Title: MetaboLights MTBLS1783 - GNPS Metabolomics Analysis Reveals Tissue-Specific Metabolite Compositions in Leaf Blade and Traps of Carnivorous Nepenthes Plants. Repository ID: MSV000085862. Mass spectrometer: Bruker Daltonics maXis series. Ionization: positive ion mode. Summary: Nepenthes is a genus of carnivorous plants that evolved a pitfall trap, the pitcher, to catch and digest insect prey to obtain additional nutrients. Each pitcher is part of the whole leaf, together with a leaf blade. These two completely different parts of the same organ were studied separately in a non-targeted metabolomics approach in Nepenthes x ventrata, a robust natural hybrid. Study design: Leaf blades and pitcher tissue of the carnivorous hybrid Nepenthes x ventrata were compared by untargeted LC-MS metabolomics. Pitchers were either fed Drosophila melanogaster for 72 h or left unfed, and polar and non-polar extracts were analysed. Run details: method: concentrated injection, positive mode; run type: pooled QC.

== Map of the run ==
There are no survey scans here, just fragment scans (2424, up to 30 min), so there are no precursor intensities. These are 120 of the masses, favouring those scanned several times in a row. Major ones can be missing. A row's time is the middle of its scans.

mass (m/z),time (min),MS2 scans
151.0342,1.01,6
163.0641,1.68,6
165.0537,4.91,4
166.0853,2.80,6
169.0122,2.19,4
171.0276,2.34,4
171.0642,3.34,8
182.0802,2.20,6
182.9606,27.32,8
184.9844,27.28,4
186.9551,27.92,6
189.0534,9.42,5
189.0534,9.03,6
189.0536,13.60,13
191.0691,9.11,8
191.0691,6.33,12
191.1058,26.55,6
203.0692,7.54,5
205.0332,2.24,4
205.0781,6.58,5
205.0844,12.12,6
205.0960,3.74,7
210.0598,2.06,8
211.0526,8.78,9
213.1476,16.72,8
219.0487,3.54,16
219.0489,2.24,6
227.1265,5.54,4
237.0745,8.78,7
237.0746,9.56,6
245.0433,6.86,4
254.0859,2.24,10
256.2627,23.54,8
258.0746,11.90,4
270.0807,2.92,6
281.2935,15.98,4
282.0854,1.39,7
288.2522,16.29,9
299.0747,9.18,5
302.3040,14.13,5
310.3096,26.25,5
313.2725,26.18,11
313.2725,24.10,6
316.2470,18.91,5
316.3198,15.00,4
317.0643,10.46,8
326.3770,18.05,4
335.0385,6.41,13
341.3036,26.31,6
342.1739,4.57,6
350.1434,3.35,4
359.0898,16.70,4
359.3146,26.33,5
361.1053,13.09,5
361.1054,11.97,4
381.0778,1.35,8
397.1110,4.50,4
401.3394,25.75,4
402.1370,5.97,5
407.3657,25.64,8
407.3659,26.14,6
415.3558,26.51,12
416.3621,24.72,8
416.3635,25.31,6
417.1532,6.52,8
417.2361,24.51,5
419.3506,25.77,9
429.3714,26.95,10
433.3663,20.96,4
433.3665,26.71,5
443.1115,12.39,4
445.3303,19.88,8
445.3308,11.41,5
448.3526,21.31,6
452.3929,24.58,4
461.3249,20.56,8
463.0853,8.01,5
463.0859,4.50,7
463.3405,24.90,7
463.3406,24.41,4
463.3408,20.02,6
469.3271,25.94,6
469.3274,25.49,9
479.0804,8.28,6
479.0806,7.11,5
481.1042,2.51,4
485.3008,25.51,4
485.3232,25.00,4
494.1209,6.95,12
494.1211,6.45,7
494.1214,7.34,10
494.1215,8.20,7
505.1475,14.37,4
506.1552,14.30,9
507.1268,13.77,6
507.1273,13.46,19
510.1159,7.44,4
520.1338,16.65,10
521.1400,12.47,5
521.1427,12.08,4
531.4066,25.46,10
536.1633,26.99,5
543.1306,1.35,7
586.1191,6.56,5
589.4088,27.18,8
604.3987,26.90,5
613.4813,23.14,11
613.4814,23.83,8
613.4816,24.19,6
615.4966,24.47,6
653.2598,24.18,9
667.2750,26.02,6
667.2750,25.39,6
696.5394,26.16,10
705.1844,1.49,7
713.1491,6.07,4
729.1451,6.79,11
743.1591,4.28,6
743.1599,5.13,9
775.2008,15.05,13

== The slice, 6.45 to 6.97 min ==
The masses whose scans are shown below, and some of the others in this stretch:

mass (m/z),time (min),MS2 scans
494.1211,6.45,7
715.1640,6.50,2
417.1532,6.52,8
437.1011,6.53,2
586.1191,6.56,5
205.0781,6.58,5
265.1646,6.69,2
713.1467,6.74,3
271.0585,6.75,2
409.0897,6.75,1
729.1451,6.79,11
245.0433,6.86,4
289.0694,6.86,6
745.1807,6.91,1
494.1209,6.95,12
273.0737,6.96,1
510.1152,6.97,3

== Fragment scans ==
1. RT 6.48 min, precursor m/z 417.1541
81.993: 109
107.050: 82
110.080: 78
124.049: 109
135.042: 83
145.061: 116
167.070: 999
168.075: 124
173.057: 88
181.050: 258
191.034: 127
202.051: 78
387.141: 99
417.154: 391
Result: Ion formula C22H25O8+; adduct and structure open. This scan alone may not settle the call.
Ranked candidates for C22H26O9 [M+H-H2O]+:
Ciwujiatone, COc1cc(C(=O)C2COC(c3cc(OC)c(O)c(OC)c3)C2CO)cc(OC)c1O: 0.27
something else: 0.73

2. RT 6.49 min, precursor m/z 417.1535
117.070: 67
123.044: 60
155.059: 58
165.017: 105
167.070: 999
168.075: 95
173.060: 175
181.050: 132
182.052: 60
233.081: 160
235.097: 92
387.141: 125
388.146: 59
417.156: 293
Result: Ion formula C22H25O8+; adduct and structure open. This scan alone may not settle the call.
Ranked candidates for C22H26O9 [M+H-H2O]+:
Ciwujiatone, COc1cc(C(=O)C2COC(c3cc(OC)c(O)c(OC)c3)C2CO)cc(OC)c1O: 0.30
something else: 0.70

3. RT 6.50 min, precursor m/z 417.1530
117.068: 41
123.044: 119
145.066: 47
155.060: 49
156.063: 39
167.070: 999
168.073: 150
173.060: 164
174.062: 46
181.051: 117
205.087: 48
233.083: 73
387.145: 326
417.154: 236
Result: Ion formula C22H25O8+; adduct and structure open.
Ranked candidates for C22H26O9 [M+H-H2O]+:
Ciwujiatone, COc1cc(C(=O)C2COC(c3cc(OC)c(O)c(OC)c3)C2CO)cc(OC)c1O: 0.34
something else: 0.66

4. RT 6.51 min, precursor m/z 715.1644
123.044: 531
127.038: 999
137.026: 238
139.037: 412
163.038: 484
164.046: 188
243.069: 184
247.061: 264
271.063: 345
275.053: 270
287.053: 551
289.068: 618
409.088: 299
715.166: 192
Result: By mass alone: 123.044 C7H7O2+. No formula scored well. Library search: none.

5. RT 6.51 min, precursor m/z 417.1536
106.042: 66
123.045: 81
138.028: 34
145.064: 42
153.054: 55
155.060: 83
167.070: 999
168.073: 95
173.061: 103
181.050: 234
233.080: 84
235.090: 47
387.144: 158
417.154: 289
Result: Fragments: 387.144 C21H23O7+, 233.080 C13H13O4+, 181.050 C9H9O4+, 167.070 C9H11O3+. Ion formula C22H25O8+; adduct and structure open.
Ranked candidates for C22H26O9 [M+H-H2O]+:
Ciwujiatone, COc1cc(C(=O)C2COC(c3cc(OC)c(O)c(OC)c3)C2CO)cc(OC)c1O: 0.34
something else: 0.66

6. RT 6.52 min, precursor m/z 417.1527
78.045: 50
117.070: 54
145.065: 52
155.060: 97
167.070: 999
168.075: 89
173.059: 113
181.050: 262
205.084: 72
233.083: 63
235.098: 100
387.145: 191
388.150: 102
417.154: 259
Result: Fragment formulas: 181.050 C9H9O4+, 167.070 C9H11O3+. Ion formula C22H25O8+; adduct and structure open.
Ranked candidates for C22H26O9 [M+H-H2O]+:
Ciwujiatone, COc1cc(C(=O)C2COC(c3cc(OC)c(O)c(OC)c3)C2CO)cc(OC)c1O: 0.34
something else: 0.66

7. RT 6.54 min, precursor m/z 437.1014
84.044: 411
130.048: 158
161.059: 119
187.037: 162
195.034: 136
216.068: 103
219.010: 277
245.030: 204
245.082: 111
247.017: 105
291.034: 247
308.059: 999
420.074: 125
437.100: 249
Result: Ion formula probably C19H21N2O8S+. This scan alone may not settle the call.

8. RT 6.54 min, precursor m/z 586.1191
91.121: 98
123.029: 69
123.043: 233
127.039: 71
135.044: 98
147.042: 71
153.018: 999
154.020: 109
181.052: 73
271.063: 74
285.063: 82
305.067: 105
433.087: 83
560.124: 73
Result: Assigned ions: 153.018 C7H5O4+, 123.043 C7H7O2+. Ion formula probably C24H28NO14S+.

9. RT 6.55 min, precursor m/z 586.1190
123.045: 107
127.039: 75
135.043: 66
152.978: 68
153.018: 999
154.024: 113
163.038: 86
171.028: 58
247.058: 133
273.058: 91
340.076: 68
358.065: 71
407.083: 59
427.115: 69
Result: Ion formula probably C24H28NO14S+.

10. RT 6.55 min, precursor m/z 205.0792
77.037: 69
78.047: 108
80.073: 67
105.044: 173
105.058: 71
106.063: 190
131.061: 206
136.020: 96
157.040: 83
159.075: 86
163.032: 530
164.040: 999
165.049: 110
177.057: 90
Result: Ion C11H13N2S+, likely [M+H]+ of C11H12N2S; structure open. This scan alone may not settle the call.
Ranked candidates for C11H12N2S [M+H]+:
6-methyl-2-prop-2-enylsulfanyl-1H-benzimidazole, C=CCSc1nc2ccc(C)cc2[nH]1: 0.15
something else: 0.85

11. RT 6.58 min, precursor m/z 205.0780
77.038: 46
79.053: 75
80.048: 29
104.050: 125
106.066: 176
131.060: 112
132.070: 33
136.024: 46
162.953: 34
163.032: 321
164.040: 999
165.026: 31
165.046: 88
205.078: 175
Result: Fragment formulas: 163.032 C8H7N2S+, 106.066 C7H8N+. Ion C11H13N2S+, likely [M+H]+ of C11H12N2S; structure open.
Ranked candidates for C11H12N2S [M+H]+:
6-methyl-2-prop-2-enylsulfanyl-1H-benzimidazole, C=CCSc1nc2ccc(C)cc2[nH]1: 0.38
4-methyl-2-prop-2-enylsulfanyl-1H-benzimidazole, C=CCSc1nc2c(C)cccc2[nH]1: 0.04
something else: 0.58

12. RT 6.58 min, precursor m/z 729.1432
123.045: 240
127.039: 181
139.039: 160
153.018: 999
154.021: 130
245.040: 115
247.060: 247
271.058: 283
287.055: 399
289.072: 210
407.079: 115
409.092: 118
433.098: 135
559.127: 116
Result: Fragments: 287.055 C15H11O6+, 153.018 C7H5O4+. Ion C37H29O16+, likely [M+H]+ of C37H28O16; structure open.

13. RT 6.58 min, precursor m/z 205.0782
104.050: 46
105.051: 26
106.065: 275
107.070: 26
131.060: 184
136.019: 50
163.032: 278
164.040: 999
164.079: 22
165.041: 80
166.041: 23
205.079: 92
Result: Assigned ions: 163.032 C8H7N2S+, 131.060 C8H7N2+, 106.065 C7H8N+, 104.050 C7H6N+. Ion C11H13N2S+, likely [M+H]+ of C11H12N2S; structure open.
Ranked candidates for C11H12N2S [M+H]+:
6-methyl-2-prop-2-enylsulfanyl-1H-benzimidazole, C=CCSc1nc2ccc(C)cc2[nH]1: 0.38
4-methyl-2-prop-2-enylsulfanyl-1H-benzimidazole, C=CCSc1nc2c(C)cccc2[nH]1: 0.04
something else: 0.58

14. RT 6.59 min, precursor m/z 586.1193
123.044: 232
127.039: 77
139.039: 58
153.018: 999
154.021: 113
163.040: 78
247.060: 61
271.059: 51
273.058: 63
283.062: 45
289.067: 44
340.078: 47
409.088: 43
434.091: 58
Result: Ion formula probably C24H28NO14S+. This scan alone may not settle the call.

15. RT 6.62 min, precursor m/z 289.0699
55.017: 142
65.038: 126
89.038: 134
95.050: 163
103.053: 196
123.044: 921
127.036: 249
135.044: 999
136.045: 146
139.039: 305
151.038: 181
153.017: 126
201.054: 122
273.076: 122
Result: Ion C15H13O6+, likely [M+H]+ of C15H12O6; structure open. This scan alone may not settle the call.
Ranked candidates for C15H12O6 [M+H]+:
O=C1c2ccc(O)cc2OCC1c1cc(O)c(O)c(O)c1: 0.07
O=C1Oc2cc(O)cc(O)c2CC1c1ccc(O)cc1O: 0.05
O=C1c2cc(O)cc(O)c2OCC1c1ccc(O)c(O)c1: 0.05
something else: 0.83

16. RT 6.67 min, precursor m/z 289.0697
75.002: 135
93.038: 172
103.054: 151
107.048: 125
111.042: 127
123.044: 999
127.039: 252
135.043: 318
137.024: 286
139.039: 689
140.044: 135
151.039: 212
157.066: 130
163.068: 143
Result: Assigned ions: 139.039 C7H7O3+, 123.044 C7H7O2+. Ion C15H13O6+, likely [M+H]+ of C15H12O6; structure open.
Ranked candidates for C15H12O6 [M+H]+:
O=C1c2ccc(O)cc2OCC1c1cc(O)c(O)c(O)c1: 0.08
O=C1Oc2cc(O)cc(O)c2CC1c1ccc(O)cc1O: 0.06
O=C1c2cc(O)cc(O)c2OCC1c1ccc(O)c(O)c1: 0.06
something else: 0.80

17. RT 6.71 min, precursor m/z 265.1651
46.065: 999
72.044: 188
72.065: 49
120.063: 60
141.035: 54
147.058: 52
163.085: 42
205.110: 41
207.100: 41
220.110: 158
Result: [M+H]+ of C13H20N4O2; best candidate, uncertain: 3,3'-(4-Methylbenzene-1,3-diyl)bis(1,1-dimethylurea), Cc1ccc(NC(=O)N(C)C)cc1NC(=O)N(C)C. Likely class: Benzene and substituted derivatives.
Ranked candidates for C13H20N4O2 [M+H]+:
3,3'-(4-Methylbenzene-1,3-diyl)bis(1,1-dimethylurea), Cc1ccc(NC(=O)N(C)C)cc1NC(=O)N(C)C: 0.59
Cc1c(NC(=O)N(C)C)cccc1NC(=O)N(C)C: 0.19
something else: 0.22

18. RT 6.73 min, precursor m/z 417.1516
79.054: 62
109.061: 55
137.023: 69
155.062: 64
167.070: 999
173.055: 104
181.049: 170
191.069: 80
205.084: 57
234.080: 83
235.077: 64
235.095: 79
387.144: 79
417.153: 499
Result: Ion C22H25O8+, likely [M+H]+ of C22H24O8; structure open. This scan alone may not settle the call.

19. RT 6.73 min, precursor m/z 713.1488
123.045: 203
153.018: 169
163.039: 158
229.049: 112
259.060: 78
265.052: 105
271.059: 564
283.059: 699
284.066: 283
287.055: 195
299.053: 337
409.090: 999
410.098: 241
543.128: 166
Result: Peaks explained: 409.090 C22H17O8+, 271.059 C15H11O5+. Ion C37H29O15+, likely [M+H]+ of C37H28O15; structure open.

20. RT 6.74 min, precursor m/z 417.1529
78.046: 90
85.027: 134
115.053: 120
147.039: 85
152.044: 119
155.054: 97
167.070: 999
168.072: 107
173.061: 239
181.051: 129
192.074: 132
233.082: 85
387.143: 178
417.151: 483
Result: Mass differences fit CH2O to 387.143. Ion C22H25O8+, likely [M+H]+ of C22H24O8; structure open. This scan alone may not settle the call.

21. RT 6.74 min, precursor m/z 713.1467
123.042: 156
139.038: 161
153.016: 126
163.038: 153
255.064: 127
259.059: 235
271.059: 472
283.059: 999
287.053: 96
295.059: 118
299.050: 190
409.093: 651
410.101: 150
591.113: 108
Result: Peaks explained: 409.093 C22H17O8+, 271.059 C15H11O5+, 259.059 C14H11O5+. Ion C37H29O15+, likely [M+H]+ of C37H28O15; structure open.

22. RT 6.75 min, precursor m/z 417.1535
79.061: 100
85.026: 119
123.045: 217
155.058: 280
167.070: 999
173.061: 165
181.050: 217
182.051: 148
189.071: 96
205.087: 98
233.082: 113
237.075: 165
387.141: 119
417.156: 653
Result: Ion C22H25O8+, likely [M+H]+ of C22H24O8; structure open. This scan alone may not settle the call.

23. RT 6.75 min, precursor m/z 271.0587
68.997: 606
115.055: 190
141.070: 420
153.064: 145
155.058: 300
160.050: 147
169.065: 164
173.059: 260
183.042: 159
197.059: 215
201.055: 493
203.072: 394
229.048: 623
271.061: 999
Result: Mass differences fit C2H2O to 229.048, C2H2O3 to 197.059. Fragment formulas: 229.048 C13H9O4+, 201.055 C12H9O3+, 141.070 C11H9+, 68.997 C3HO2+. Ion formula C15H11O5+; adduct and structure open.

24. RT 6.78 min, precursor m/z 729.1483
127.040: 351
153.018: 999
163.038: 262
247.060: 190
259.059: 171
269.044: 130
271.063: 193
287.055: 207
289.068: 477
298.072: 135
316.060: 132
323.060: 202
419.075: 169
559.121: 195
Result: Ion formula probably C34H33O16S+. This scan alone may not settle the call.

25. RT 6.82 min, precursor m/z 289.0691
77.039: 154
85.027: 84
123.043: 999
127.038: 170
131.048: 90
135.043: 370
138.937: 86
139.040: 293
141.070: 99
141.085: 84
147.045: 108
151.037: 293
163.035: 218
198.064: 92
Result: Ion C15H13O6+, likely [M+H]+ of C15H12O6; structure open. This scan alone may not settle the call.
Ranked candidates for C15H12O6 [M+H]+:
O=C1c2ccc(O)cc2OCC1c1cc(O)c(O)c(O)c1: 0.19
O=C1c2cc(O)cc(O)c2OCC1c1ccc(O)c(O)c1: 0.05
O=C1c2ccc(O)cc2OCC1c1cc(O)c(O)cc1O: 0.03
something else: 0.73

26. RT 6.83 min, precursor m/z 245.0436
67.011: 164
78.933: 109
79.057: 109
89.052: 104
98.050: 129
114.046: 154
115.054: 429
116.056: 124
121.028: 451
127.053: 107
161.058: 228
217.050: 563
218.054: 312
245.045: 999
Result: Assigned ions: 217.050 C12H9O4+, 121.028 C7H5O2+. Ion formula C13H9O5+; adduct and structure open. May be an in-source fragment.

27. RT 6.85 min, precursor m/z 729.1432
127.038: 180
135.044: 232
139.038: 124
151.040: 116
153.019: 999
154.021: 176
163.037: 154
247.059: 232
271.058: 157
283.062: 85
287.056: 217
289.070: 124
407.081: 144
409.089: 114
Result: Peaks explained: 247.059 C13H11O5+, 153.019 C7H5O4+, 135.044 C8H7O2+, 127.038 C6H7O3+. Ion C37H29O16+, likely [M+H]+ of C37H28O16; structure open.

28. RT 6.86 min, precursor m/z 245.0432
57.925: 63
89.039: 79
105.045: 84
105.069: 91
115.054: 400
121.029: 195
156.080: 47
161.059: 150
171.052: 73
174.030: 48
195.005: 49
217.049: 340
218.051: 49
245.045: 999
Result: Peaks explained: 217.049 C12H9O4+, 115.054 C9H7+. Ion formula C13H9O5+; adduct and structure open. May be an in-source fragment.

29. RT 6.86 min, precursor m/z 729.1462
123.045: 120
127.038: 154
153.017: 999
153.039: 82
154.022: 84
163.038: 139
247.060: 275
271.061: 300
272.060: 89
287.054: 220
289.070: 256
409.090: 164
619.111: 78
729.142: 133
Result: Fragments: 409.090 C22H17O8+, 289.070 C15H13O6+, 287.054 C15H11O6+, 271.061 C15H11O5+, 247.060 C13H11O5+, 153.017 C7H5O4+. Ion C37H29O16+, likely [M+H]+ of C37H28O16; structure open.

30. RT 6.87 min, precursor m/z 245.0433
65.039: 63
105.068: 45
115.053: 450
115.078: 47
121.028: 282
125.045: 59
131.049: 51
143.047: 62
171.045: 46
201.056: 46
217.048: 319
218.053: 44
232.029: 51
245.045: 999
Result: Peaks explained: 121.028 C7H5O2+, 115.053 C9H7+, 65.039 C5H5+. Ion formula C13H9O5+; adduct and structure open. May be an in-source fragment.

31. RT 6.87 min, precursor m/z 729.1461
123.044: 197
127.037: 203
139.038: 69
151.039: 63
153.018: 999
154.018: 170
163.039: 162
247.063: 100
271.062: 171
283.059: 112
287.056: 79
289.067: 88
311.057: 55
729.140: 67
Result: Peaks explained: 287.056 C15H11O6+, 163.039 C9H7O3+, 153.018 C7H5O4+, 123.044 C7H7O2+. Ion C37H29O16+, likely [M+H]+ of C37H28O16; structure open.

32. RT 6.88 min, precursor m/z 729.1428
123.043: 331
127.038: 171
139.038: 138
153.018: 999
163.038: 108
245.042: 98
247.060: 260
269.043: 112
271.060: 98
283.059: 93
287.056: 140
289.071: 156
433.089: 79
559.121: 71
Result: Assigned product ions: 289.071 C15H13O6+, 247.060 C13H11O5+, 153.018 C7H5O4+, 139.038 C7H7O3+, 127.038 C6H7O3+, 123.043 C7H7O2+. Ion C37H29O16+, likely [M+H]+ of C37H28O16; structure open.

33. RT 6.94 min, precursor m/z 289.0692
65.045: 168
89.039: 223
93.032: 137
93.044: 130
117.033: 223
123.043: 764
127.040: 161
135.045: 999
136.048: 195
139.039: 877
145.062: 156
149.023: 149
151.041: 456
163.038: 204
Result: Ion C15H13O6+, likely [M+H]+ of C15H12O6; structure open. This scan alone may not settle the call.
Ranked candidates for C15H12O6 [M+H]+:
O=C1c2ccc(O)cc2OCC1c1cc(O)c(O)c(O)c1: 0.05
O=C1c2cc(O)cc(O)c2OCC1c1ccc(O)c(O)c1: 0.04
Dothideoisoflavanone, O=C1c2c(O)cc(O)cc2OCC1(O)c1ccc(O)cc1: 0.03
something else: 0.88

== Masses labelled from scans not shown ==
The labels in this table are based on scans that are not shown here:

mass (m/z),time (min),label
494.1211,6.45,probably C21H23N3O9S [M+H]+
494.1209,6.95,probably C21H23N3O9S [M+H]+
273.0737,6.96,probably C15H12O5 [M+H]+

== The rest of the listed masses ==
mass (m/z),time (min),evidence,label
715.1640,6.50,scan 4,unassigned
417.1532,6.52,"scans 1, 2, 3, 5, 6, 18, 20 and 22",probably C22H24O8 [M+H]+
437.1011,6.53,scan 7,tentatively C19H21N2O8S+
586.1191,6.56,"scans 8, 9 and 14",tentatively C24H28NO14S+
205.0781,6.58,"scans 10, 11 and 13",probably C11H12N2S [M+H]+
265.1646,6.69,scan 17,"tentatively 3,3'-(4-Methylbenzene-1,3-diyl)bis(1,1-dimethylurea), C13H20N4O2 [M+H]+"
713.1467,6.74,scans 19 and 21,probably C37H28O15 [M+H]+
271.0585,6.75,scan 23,probably C15H11O5+
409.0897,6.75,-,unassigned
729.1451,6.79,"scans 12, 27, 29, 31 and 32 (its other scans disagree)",probably C37H28O16 [M+H]+
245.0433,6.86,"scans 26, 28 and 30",C13H9O5+
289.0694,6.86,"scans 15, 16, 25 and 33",probably C15H12O6 [M+H]+
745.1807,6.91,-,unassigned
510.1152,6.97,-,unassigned